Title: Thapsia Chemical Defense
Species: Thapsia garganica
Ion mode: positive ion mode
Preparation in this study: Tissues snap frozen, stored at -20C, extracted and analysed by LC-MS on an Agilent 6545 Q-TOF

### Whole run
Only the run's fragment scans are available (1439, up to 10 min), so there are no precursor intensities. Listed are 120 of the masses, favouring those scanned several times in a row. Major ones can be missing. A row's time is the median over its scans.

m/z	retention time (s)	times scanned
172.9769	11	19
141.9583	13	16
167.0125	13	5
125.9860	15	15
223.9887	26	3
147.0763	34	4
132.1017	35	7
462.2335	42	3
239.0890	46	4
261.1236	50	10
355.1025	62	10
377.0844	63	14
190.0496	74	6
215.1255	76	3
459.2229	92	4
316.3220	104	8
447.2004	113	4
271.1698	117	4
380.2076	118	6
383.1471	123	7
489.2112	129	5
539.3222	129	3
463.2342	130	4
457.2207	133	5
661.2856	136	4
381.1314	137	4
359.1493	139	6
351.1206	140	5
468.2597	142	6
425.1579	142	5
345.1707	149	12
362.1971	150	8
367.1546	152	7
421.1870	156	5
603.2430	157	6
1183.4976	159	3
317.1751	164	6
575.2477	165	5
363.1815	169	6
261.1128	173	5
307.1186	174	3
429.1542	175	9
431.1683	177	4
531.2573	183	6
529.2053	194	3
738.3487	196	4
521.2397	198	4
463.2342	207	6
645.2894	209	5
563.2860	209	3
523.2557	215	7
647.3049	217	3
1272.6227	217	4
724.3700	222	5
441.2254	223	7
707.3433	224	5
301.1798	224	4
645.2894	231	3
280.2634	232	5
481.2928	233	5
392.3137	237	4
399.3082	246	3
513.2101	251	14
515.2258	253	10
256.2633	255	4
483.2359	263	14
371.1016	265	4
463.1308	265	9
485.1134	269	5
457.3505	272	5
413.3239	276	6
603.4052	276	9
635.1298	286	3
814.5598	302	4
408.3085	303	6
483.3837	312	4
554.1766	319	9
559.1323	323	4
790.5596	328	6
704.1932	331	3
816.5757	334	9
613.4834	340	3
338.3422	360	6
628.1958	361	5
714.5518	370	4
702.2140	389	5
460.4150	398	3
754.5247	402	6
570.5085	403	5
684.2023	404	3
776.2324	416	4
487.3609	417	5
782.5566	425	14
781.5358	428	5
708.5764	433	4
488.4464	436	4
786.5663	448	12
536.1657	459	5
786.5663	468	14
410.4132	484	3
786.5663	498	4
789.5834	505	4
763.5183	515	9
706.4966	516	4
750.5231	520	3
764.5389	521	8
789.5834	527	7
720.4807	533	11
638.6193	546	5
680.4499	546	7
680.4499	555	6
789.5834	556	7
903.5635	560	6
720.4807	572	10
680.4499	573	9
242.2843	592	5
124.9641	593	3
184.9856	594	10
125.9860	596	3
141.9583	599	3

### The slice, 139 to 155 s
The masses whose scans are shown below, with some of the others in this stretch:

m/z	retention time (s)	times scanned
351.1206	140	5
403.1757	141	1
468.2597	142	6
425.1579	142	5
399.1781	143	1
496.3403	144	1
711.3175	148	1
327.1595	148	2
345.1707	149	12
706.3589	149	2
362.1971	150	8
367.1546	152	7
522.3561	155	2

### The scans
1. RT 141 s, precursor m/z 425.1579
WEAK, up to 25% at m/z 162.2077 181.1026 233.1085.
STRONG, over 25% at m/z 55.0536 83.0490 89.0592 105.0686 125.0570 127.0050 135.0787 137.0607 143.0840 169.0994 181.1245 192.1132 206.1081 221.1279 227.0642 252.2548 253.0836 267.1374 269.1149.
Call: Ion formula probably C22H26NaO7+. A better scan would help confirm this. (p = 0.77).
Annotated peaks: 269.1149 C15H18NaO3+ (C7H8O4 lost); 267.1374 C18H19O2+ (C4H7NaO5 lost); 253.0836 C14H14NaO3+ (C8H12O4 lost); 206.1081 C16H14+•; 192.1132 C12H16O2+•; 135.0787 C7H12NaO+; 125.0570 C5H10NaO2+; 89.0592 C4H9O2+; 83.0490 C5H7O+; 55.0536 C4H7+

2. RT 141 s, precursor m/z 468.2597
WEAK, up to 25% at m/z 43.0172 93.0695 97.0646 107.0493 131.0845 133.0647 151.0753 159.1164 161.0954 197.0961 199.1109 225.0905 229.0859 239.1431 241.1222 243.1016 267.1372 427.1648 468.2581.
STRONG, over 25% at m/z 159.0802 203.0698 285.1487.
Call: Ion C24H38NO8+, likely [M+NH4]+ of C24H34O8; structure open. A better scan would help confirm this. (p = 0.77).
Annotated peaks: 468.2581 precursor; 243.1016 C15H15O3+; 241.1222 C16H17O2+; 239.1431 C17H19O+; 229.0859 C14H13O3+; 225.0905 C15H13O2+; 203.0698 C12H11O3+; 199.1109 C14H15O+; 197.0961 C14H13O+; 161.0954 C11H13O+; 159.1164 C12H15+; 159.0802 C11H11O+; 151.0753 C9H11O2+; 133.0647 C9H9O+; 131.0845 C10H11+; 107.0493 C7H7O+; 97.0646 C6H9O+; 93.0695 C7H9+; 43.0172 C2H3O+

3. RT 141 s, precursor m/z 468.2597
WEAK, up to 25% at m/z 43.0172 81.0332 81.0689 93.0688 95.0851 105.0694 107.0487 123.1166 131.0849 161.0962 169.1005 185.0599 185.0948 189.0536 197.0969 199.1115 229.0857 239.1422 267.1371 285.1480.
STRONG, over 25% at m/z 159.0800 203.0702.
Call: Ion C24H38NO8+, likely [M+NH4]+ of C24H34O8; structure open. A better scan would help confirm this. (p = 0.77).
Annotated peaks: 239.1422 C17H19O+; 229.0857 C14H13O3+; 203.0702 C12H11O3+; 199.1115 C14H15O+; 189.0536 C11H9O3+; 185.0948 C13H13O+; 185.0599 C12H9O2+; 169.1005 C13H13+; 161.0962 C11H13O+; 159.0800 C11H11O+; 131.0849 C10H11+; 123.1166 C9H15+; 107.0487 C7H7O+; 105.0694 C8H9+; 95.0851 C7H11+; 93.0688 C7H9+; 81.0689 C6H9+; 81.0332 C5H5O+; 43.0172 C2H3O+

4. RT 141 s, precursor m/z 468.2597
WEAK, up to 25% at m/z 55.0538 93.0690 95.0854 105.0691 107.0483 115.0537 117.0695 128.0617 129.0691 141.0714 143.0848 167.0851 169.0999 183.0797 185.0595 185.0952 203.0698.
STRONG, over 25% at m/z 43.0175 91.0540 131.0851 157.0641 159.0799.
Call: Ion C24H38NO8+, likely [M+NH4]+ of C24H34O8; structure open. (p = 0.83).
Annotated peaks: 203.0698 C12H11O3+; 185.0952 C13H13O+; 185.0595 C12H9O2+; 183.0797 C13H11O+; 169.0999 C13H13+; 167.0851 C13H11+; 159.0799 C11H11O+; 157.0641 C11H9O+; 143.0848 C11H11+; 131.0851 C10H11+; 129.0691 C10H9+; 128.0617 C10H8+•; 117.0695 C9H9+; 115.0537 C9H7+; 107.0483 C7H7O+; 105.0691 C8H9+; 95.0854 C7H11+; 93.0690 C7H9+; 91.0540 C7H7+; 55.0538 C4H7+; 43.0175 C2H3O+

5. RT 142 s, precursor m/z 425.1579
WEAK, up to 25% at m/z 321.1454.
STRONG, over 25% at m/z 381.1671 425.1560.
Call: Ion formula probably C22H26NaO7+. A better scan would help confirm this. (p = 0.72).
Annotated peaks: 425.1560 precursor; 381.1671 C21H26NaO5+ (CO2 lost); 321.1454 C19H22NaO3+ (C3H4O4 lost)

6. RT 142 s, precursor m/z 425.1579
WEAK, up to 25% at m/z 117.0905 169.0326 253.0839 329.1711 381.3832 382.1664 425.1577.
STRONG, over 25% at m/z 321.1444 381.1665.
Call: Ion formula probably C22H26NaO7+. A better scan would help confirm this. (p = 0.74).
Annotated peaks: 425.1577 precursor; 381.1665 C21H26NaO5+ (CO2 lost); 321.1444 C19H22NaO3+ (C3H4O4 lost); 117.0905 C6H13O2+

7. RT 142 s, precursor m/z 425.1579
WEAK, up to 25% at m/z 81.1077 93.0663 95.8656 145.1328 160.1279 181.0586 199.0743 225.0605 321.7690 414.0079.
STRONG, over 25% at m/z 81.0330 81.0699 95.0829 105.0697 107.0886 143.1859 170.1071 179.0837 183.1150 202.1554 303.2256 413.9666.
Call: Ion formula probably C22H26NaO7+. A better scan would help confirm this. (p = 0.75).
Annotated peaks: 199.0743 C13H11O2+; 105.0697 C8H9+; 81.0699 C6H9+; 81.0330 C5H5O+

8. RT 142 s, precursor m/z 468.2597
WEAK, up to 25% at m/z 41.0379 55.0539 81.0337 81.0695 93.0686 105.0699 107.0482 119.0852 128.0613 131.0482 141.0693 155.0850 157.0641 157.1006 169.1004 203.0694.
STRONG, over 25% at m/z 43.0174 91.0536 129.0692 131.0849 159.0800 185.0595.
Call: Ion C24H38NO8+, likely [M+NH4]+ of C24H34O8; structure open. (p = 0.83).
Annotated peaks: 203.0694 C12H11O3+; 185.0595 C12H9O2+; 169.1004 C13H13+; 159.0800 C11H11O+; 157.1006 C12H13+; 157.0641 C11H9O+; 155.0850 C12H11+; 141.0693 C11H9+; 131.0849 C10H11+; 131.0482 C9H7O+; 129.0692 C10H9+; 128.0613 C10H8+•; 119.0852 C9H11+; 107.0482 C7H7O+; 105.0699 C8H9+; 91.0536 C7H7+; 81.0695 C6H9+; 81.0337 C5H5O+; 55.0539 C4H7+; 43.0174 C2H3O+; 41.0379 C3H5+

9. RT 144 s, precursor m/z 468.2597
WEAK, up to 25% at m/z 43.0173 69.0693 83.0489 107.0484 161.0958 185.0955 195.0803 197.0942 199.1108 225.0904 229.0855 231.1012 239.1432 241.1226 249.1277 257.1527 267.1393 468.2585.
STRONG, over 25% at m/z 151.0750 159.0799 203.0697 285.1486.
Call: Ion C24H38NO8+, likely [M+NH4]+ of C24H34O8; structure open. A better scan would help confirm this. (p = 0.77).
Annotated peaks: 468.2585 precursor; 257.1527 C17H21O2+; 249.1277 C18H17O+; 241.1226 C16H17O2+; 239.1432 C17H19O+; 231.1012 C14H15O3+; 229.0855 C14H13O3+; 225.0904 C15H13O2+; 203.0697 C12H11O3+; 199.1108 C14H15O+; 195.0803 C14H11O+; 185.0955 C13H13O+; 161.0958 C11H13O+; 159.0799 C11H11O+; 151.0750 C9H11O2+; 107.0484 C7H7O+; 83.0489 C5H7O+; 69.0693 C5H9+; 43.0173 C2H3O+

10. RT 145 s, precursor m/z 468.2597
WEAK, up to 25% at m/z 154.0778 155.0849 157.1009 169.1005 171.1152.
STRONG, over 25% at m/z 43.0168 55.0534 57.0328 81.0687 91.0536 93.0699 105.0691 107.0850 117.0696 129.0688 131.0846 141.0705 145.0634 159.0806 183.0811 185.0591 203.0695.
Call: Ion C24H38NO8+, likely [M+NH4]+ of C24H34O8; structure open. (p = 0.81).
Annotated peaks: 203.0695 C12H11O3+; 185.0591 C12H9O2+; 183.0811 C13H11O+; 169.1005 C13H13+; 159.0806 C11H11O+; 157.1009 C12H13+; 155.0849 C12H11+; 154.0778 C12H10+•; 141.0705 C11H9+; 131.0846 C10H11+; 129.0688 C10H9+; 117.0696 C9H9+; 107.0850 C8H11+; 105.0691 C8H9+; 93.0699 C7H9+; 91.0536 C7H7+; 57.0328 C3H5O+; 55.0534 C4H7+; 43.0168 C2H3O+

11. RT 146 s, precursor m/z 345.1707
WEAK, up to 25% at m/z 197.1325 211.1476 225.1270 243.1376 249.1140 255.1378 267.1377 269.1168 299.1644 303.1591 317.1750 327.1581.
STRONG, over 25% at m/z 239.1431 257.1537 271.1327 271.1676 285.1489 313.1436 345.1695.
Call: Ion C20H25O5+, likely [M+H]+ of C20H24O5; structure open. (p = 0.72).
Annotated peaks: 345.1695 precursor; 327.1581 C20H23O4+ (H2O lost); 317.1750 C19H25O4+ (CO lost); 313.1436 C19H21O4+ (CH4O lost); 303.1591 C18H23O4+ (C2H2O lost); 299.1644 C19H23O3+ (CH2O2 lost); 285.1489 C18H21O3+ (C2H4O2 lost); 271.1676 C18H23O2+ (C2H2O3 lost); 271.1327 C17H19O3+ (C3H6O2 lost); 269.1168 C17H17O3+ (C3H8O2 lost); 267.1377 C18H19O2+ (C2H6O3 lost); 257.1537 C17H21O2+ (C3H4O3 lost); 255.1378 C17H19O2+ (C3H6O3 lost); 243.1376 C16H19O2+ (C4H6O3 lost); 239.1431 C17H19O+ (C3H6O4 lost); 225.1270 C16H17O+ (C4H8O4 lost); 211.1476 C16H19+ (C4H6O5 lost); 197.1325 C15H17+ (C5H8O5 lost)

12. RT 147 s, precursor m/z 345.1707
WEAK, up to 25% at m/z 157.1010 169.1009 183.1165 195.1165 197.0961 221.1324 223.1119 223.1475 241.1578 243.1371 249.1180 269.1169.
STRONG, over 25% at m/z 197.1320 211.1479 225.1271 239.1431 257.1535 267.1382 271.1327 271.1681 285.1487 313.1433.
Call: Ion C20H25O5+, likely [M+H]+ of C20H24O5; structure open. (p = 0.72).
Annotated peaks: 313.1433 C19H21O4+ (CH4O lost); 285.1487 C18H21O3+ (C2H4O2 lost); 271.1681 C18H23O2+ (C2H2O3 lost); 271.1327 C17H19O3+ (C3H6O2 lost); 269.1169 C17H17O3+ (C3H8O2 lost); 267.1382 C18H19O2+ (C2H6O3 lost); 257.1535 C17H21O2+ (C3H4O3 lost); 243.1371 C16H19O2+ (C4H6O3 lost); 241.1578 C17H21O+ (C3H4O4 lost); 239.1431 C17H19O+ (C3H6O4 lost); 225.1271 C16H17O+ (C4H8O4 lost); 223.1475 C17H19+ (C3H6O5 lost); 223.1119 C16H15O+ (C4H10O4 lost); 221.1324 C17H17+ (C3H8O5 lost); 211.1479 C16H19+ (C4H6O5 lost); 197.1320 C15H17+ (C5H8O5 lost); 197.0961 C14H13O+ (C6H12O4 lost); 195.1165 C15H15+ (C5H10O5 lost); 183.1165 C14H15+ (C6H10O5 lost); 169.1009 C13H13+ (C7H12O5 lost); 157.1010 C12H13+ (C8H12O5 lost)

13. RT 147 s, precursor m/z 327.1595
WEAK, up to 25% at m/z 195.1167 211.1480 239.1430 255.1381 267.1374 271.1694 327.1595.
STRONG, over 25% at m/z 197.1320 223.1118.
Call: Elutes with scan 11, and the two masses fit one molecule, C20H24O5, as [M+H]+ there and [M+H-H2O]+ here. So this ion is probably C20H23O4+.
Annotated peaks: 327.1595 precursor; 271.1694 C18H23O2+ (C2O2 lost); 267.1374 C18H19O2+ (C2H4O2 lost); 255.1381 C17H19O2+ (C3H4O2 lost); 239.1430 C17H19O+ (C3H4O3 lost); 223.1118 C16H15O+ (C4H8O3 lost); 211.1480 C16H19+ (C4H4O4 lost); 197.1320 C15H17+ (C5H6O4 lost); 195.1167 C15H15+ (C5H8O4 lost)

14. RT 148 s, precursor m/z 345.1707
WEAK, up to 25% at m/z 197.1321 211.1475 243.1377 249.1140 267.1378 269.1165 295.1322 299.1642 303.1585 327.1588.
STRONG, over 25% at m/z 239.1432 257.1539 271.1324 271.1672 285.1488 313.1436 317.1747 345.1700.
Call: Ion C20H25O5+, likely [M+H]+ of C20H24O5; structure open. (p = 0.72).
Annotated peaks: 345.1700 precursor; 327.1588 C20H23O4+ (H2O lost); 317.1747 C19H25O4+ (CO lost); 313.1436 C19H21O4+ (CH4O lost); 303.1585 C18H23O4+ (C2H2O lost); 299.1642 C19H23O3+ (CH2O2 lost); 295.1322 C19H19O3+; 285.1488 C18H21O3+ (C2H4O2 lost); 271.1672 C18H23O2+ (C2H2O3 lost); 271.1324 C17H19O3+ (C3H6O2 lost); 269.1165 C17H17O3+ (C3H8O2 lost); 267.1378 C18H19O2+ (C2H6O3 lost); 257.1539 C17H21O2+ (C3H4O3 lost); 243.1377 C16H19O2+ (C4H6O3 lost); 239.1432 C17H19O+ (C3H6O4 lost); 211.1475 C16H19+ (C4H6O5 lost); 197.1321 C15H17+ (C5H8O5 lost)

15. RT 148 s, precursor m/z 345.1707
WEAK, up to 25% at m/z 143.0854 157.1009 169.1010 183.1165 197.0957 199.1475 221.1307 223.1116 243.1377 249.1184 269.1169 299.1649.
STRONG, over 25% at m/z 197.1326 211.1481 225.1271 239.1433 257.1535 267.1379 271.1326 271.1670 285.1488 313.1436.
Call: Ion C20H25O5+, likely [M+H]+ of C20H24O5; structure open. (p = 0.72).
Annotated peaks: 313.1436 C19H21O4+ (CH4O lost); 299.1649 C19H23O3+ (CH2O2 lost); 285.1488 C18H21O3+ (C2H4O2 lost); 271.1326 C17H19O3+ (C3H6O2 lost); 269.1169 C17H17O3+ (C3H8O2 lost); 267.1379 C18H19O2+ (C2H6O3 lost); 257.1535 C17H21O2+ (C3H4O3 lost); 243.1377 C16H19O2+ (C4H6O3 lost); 239.1433 C17H19O+ (C3H6O4 lost); 225.1271 C16H17O+ (C4H8O4 lost); 223.1116 C16H15O+ (C4H10O4 lost); 211.1481 C16H19+ (C4H6O5 lost); 199.1475 C15H19+ (C5H6O5 lost); 197.1326 C15H17+ (C5H8O5 lost); 197.0957 C14H13O+ (C6H12O4 lost); 183.1165 C14H15+ (C6H10O5 lost); 169.1010 C13H13+ (C7H12O5 lost); 157.1009 C12H13+ (C8H12O5 lost); 143.0854 C11H11+

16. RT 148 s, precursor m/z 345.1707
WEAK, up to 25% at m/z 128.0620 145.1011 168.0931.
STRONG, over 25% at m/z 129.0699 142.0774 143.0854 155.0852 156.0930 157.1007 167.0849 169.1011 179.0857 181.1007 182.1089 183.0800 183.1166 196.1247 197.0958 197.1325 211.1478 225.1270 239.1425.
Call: Probably not a sample metabolite as such: calcium adduct ion, CaC17H27N3O2+. (p = 0.65)

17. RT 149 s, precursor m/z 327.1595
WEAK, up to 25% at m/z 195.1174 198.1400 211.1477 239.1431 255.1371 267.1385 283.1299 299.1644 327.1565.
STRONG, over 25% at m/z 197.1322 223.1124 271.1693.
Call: Elutes with scan 11, and the two masses fit one molecule, C20H24O5, as [M+H]+ there and [M+H-H2O]+ here. So this ion is probably C20H23O4+.
Annotated peaks: 327.1565 precursor; 299.1644 C19H23O3+ (CO lost); 271.1693 C18H23O2+ (C2O2 lost); 267.1385 C18H19O2+ (C2H4O2 lost); 255.1371 C17H19O2+ (C3H4O2 lost); 239.1431 C17H19O+ (C3H4O3 lost); 223.1124 C16H15O+ (C4H8O3 lost); 211.1477 C16H19+ (C4H4O4 lost); 197.1322 C15H17+ (C5H6O4 lost); 195.1174 C15H15+ (C5H8O4 lost)

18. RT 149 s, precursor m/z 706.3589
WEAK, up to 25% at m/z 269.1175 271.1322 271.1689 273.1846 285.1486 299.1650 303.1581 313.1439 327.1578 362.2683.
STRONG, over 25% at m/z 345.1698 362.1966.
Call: Appears at about the same time as scan 11, and together they fit one molecule, C20H24O5, as [M+H]+ there and [2M+NH4]+ here. That would make the ion C40H52NO10+.
Annotated peaks: 362.2683 C22H36NO3+; 362.1966 C20H28NO5+; 345.1698 C20H25O5+; 327.1578 C20H23O4+; 313.1439 C19H21O4+; 303.1581 C18H23O4+; 299.1650 C19H23O3+; 285.1486 C18H21O3+; 273.1846 C18H25O2+; 271.1689 C18H23O2+; 271.1322 C17H19O3+; 269.1175 C17H17O3+

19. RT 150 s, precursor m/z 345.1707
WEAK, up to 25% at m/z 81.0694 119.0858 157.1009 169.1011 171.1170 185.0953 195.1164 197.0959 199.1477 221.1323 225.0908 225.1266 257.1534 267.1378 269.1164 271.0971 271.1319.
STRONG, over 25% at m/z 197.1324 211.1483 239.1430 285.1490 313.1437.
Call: Ion C20H25O5+, likely [M+H]+ of C20H24O5; structure open. (p = 0.71).
Annotated peaks: 313.1437 C19H21O4+ (CH4O lost); 285.1490 C18H21O3+ (C2H4O2 lost); 271.1319 C17H19O3+ (C3H6O2 lost); 271.0971 C16H15O4+ (C4H10O lost); 269.1164 C17H17O3+ (C3H8O2 lost); 267.1378 C18H19O2+ (C2H6O3 lost); 257.1534 C17H21O2+ (C3H4O3 lost); 239.1430 C17H19O+ (C3H6O4 lost); 225.1266 C16H17O+ (C4H8O4 lost); 225.0908 C15H13O2+ (C5H12O3 lost); 221.1323 C17H17+ (C3H8O5 lost); 211.1483 C16H19+ (C4H6O5 lost); 199.1477 C15H19+ (C5H6O5 lost); 197.1324 C15H17+ (C5H8O5 lost); 197.0959 C14H13O+ (C6H12O4 lost); 195.1164 C15H15+ (C5H10O5 lost); 185.0953 C13H13O+ (C7H12O4 lost); 171.1170 C13H15+ (C7H10O5 lost); 169.1011 C13H13+ (C7H12O5 lost); 157.1009 C12H13+ (C8H12O5 lost); 119.0858 C9H11+; 81.0694 C6H9+

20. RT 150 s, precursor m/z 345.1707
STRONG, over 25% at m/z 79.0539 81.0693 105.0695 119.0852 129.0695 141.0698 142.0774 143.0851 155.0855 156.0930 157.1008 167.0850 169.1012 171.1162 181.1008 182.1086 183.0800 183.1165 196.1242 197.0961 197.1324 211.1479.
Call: Probably not a sample metabolite as such: calcium adduct ion, CaC17H27N3O2+. (p = 0.65)

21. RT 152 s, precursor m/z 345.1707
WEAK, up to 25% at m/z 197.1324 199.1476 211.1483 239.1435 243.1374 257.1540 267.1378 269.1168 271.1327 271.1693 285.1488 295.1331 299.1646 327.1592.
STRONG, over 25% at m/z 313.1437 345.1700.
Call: Ion C20H25O5+, likely [M+H]+ of C20H24O5; structure open. (p = 0.73).
Annotated peaks: 345.1700 precursor; 327.1592 C20H23O4+ (H2O lost); 313.1437 C19H21O4+ (CH4O lost); 299.1646 C19H23O3+ (CH2O2 lost); 295.1331 C19H19O3+; 285.1488 C18H21O3+ (C2H4O2 lost); 271.1693 C18H23O2+ (C2H2O3 lost); 271.1327 C17H19O3+ (C3H6O2 lost); 269.1168 C17H17O3+ (C3H8O2 lost); 267.1378 C18H19O2+ (C2H6O3 lost); 257.1540 C17H21O2+ (C3H4O3 lost); 243.1374 C16H19O2+ (C4H6O3 lost); 239.1435 C17H19O+ (C3H6O4 lost); 211.1483 C16H19+ (C4H6O5 lost); 199.1476 C15H19+ (C5H6O5 lost); 197.1324 C15H17+ (C5H8O5 lost)

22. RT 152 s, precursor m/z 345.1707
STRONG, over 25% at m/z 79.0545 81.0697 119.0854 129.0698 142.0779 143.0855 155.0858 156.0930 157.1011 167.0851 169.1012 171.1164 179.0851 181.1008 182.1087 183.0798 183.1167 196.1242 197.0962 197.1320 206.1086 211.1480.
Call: Probably not a sample metabolite as such: calcium adduct ion, CaC17H27N3O2+. (p = 0.65)

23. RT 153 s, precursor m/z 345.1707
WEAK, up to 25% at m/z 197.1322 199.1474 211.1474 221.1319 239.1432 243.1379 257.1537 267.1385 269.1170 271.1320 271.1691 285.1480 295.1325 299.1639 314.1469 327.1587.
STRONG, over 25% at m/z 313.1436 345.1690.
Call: Ion C20H25O5+, likely [M+H]+ of C20H24O5; structure open. (p = 0.73).
Annotated peaks: 345.1690 precursor; 327.1587 C20H23O4+ (H2O lost); 313.1436 C19H21O4+ (CH4O lost); 299.1639 C19H23O3+ (CH2O2 lost); 295.1325 C19H19O3+; 285.1480 C18H21O3+ (C2H4O2 lost); 271.1691 C18H23O2+ (C2H2O3 lost); 271.1320 C17H19O3+ (C3H6O2 lost); 269.1170 C17H17O3+ (C3H8O2 lost); 267.1385 C18H19O2+ (C2H6O3 lost); 257.1537 C17H21O2+ (C3H4O3 lost); 243.1379 C16H19O2+ (C4H6O3 lost); 239.1432 C17H19O+ (C3H6O4 lost); 221.1319 C17H17+ (C3H8O5 lost); 211.1474 C16H19+ (C4H6O5 lost); 199.1474 C15H19+ (C5H6O5 lost); 197.1322 C15H17+ (C5H8O5 lost)

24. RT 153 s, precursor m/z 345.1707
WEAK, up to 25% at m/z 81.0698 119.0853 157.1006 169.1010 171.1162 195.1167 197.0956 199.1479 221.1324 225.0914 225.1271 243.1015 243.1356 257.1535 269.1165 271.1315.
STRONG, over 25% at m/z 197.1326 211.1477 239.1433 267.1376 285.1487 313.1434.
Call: Ion C20H25O5+, likely [M+H]+ of C20H24O5; structure open. (p = 0.70).
Annotated peaks: 313.1434 C19H21O4+ (CH4O lost); 285.1487 C18H21O3+ (C2H4O2 lost); 271.1315 C17H19O3+ (C3H6O2 lost); 269.1165 C17H17O3+ (C3H8O2 lost); 267.1376 C18H19O2+ (C2H6O3 lost); 257.1535 C17H21O2+ (C3H4O3 lost); 243.1015 C15H15O3+ (C5H10O2 lost); 239.1433 C17H19O+ (C3H6O4 lost); 225.1271 C16H17O+ (C4H8O4 lost); 225.0914 C15H13O2+ (C5H12O3 lost); 221.1324 C17H17+ (C3H8O5 lost); 211.1477 C16H19+ (C4H6O5 lost); 199.1479 C15H19+ (C5H6O5 lost); 197.1326 C15H17+ (C5H8O5 lost); 197.0956 C14H13O+ (C6H12O4 lost); 195.1167 C15H15+ (C5H10O5 lost); 171.1162 C13H15+ (C7H10O5 lost); 169.1010 C13H13+ (C7H12O5 lost); 157.1006 C12H13+ (C8H12O5 lost); 119.0853 C9H11+; 81.0698 C6H9+

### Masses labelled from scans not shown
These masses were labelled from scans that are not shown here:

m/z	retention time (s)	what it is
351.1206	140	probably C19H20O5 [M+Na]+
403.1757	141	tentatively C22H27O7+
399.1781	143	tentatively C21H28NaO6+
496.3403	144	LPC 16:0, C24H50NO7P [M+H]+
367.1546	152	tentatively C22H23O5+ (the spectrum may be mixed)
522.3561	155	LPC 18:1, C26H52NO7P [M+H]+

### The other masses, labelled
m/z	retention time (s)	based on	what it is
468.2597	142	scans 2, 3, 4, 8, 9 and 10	probably C24H34O8 [M+NH4]+
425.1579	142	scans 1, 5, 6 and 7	tentatively C22H26NaO7+
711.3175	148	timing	probably [2M+Na]+ of the molecule that gives 345.1707 (C20H24O5)
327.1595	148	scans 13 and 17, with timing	probably [M+H-H2O]+ of the molecule that gives 345.1707 (C20H24O5)
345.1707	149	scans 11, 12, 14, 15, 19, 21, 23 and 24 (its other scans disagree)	probably C20H24O5 [M+H]+
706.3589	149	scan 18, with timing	probably [2M+NH4]+ of the molecule that gives 345.1707 (C20H24O5)
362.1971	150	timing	probably [M+NH4]+ of the molecule that gives 345.1707 (C20H24O5)

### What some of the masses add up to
- At 149 s, 5 masses probably come from one molecule, C20H24O5: 345.1707 [M+H]+, 362.1971 [M+NH4]+, 327.1595 [M+H-H2O]+, 711.3175 [2M+Na]+ and 706.3589 [2M+NH4]+.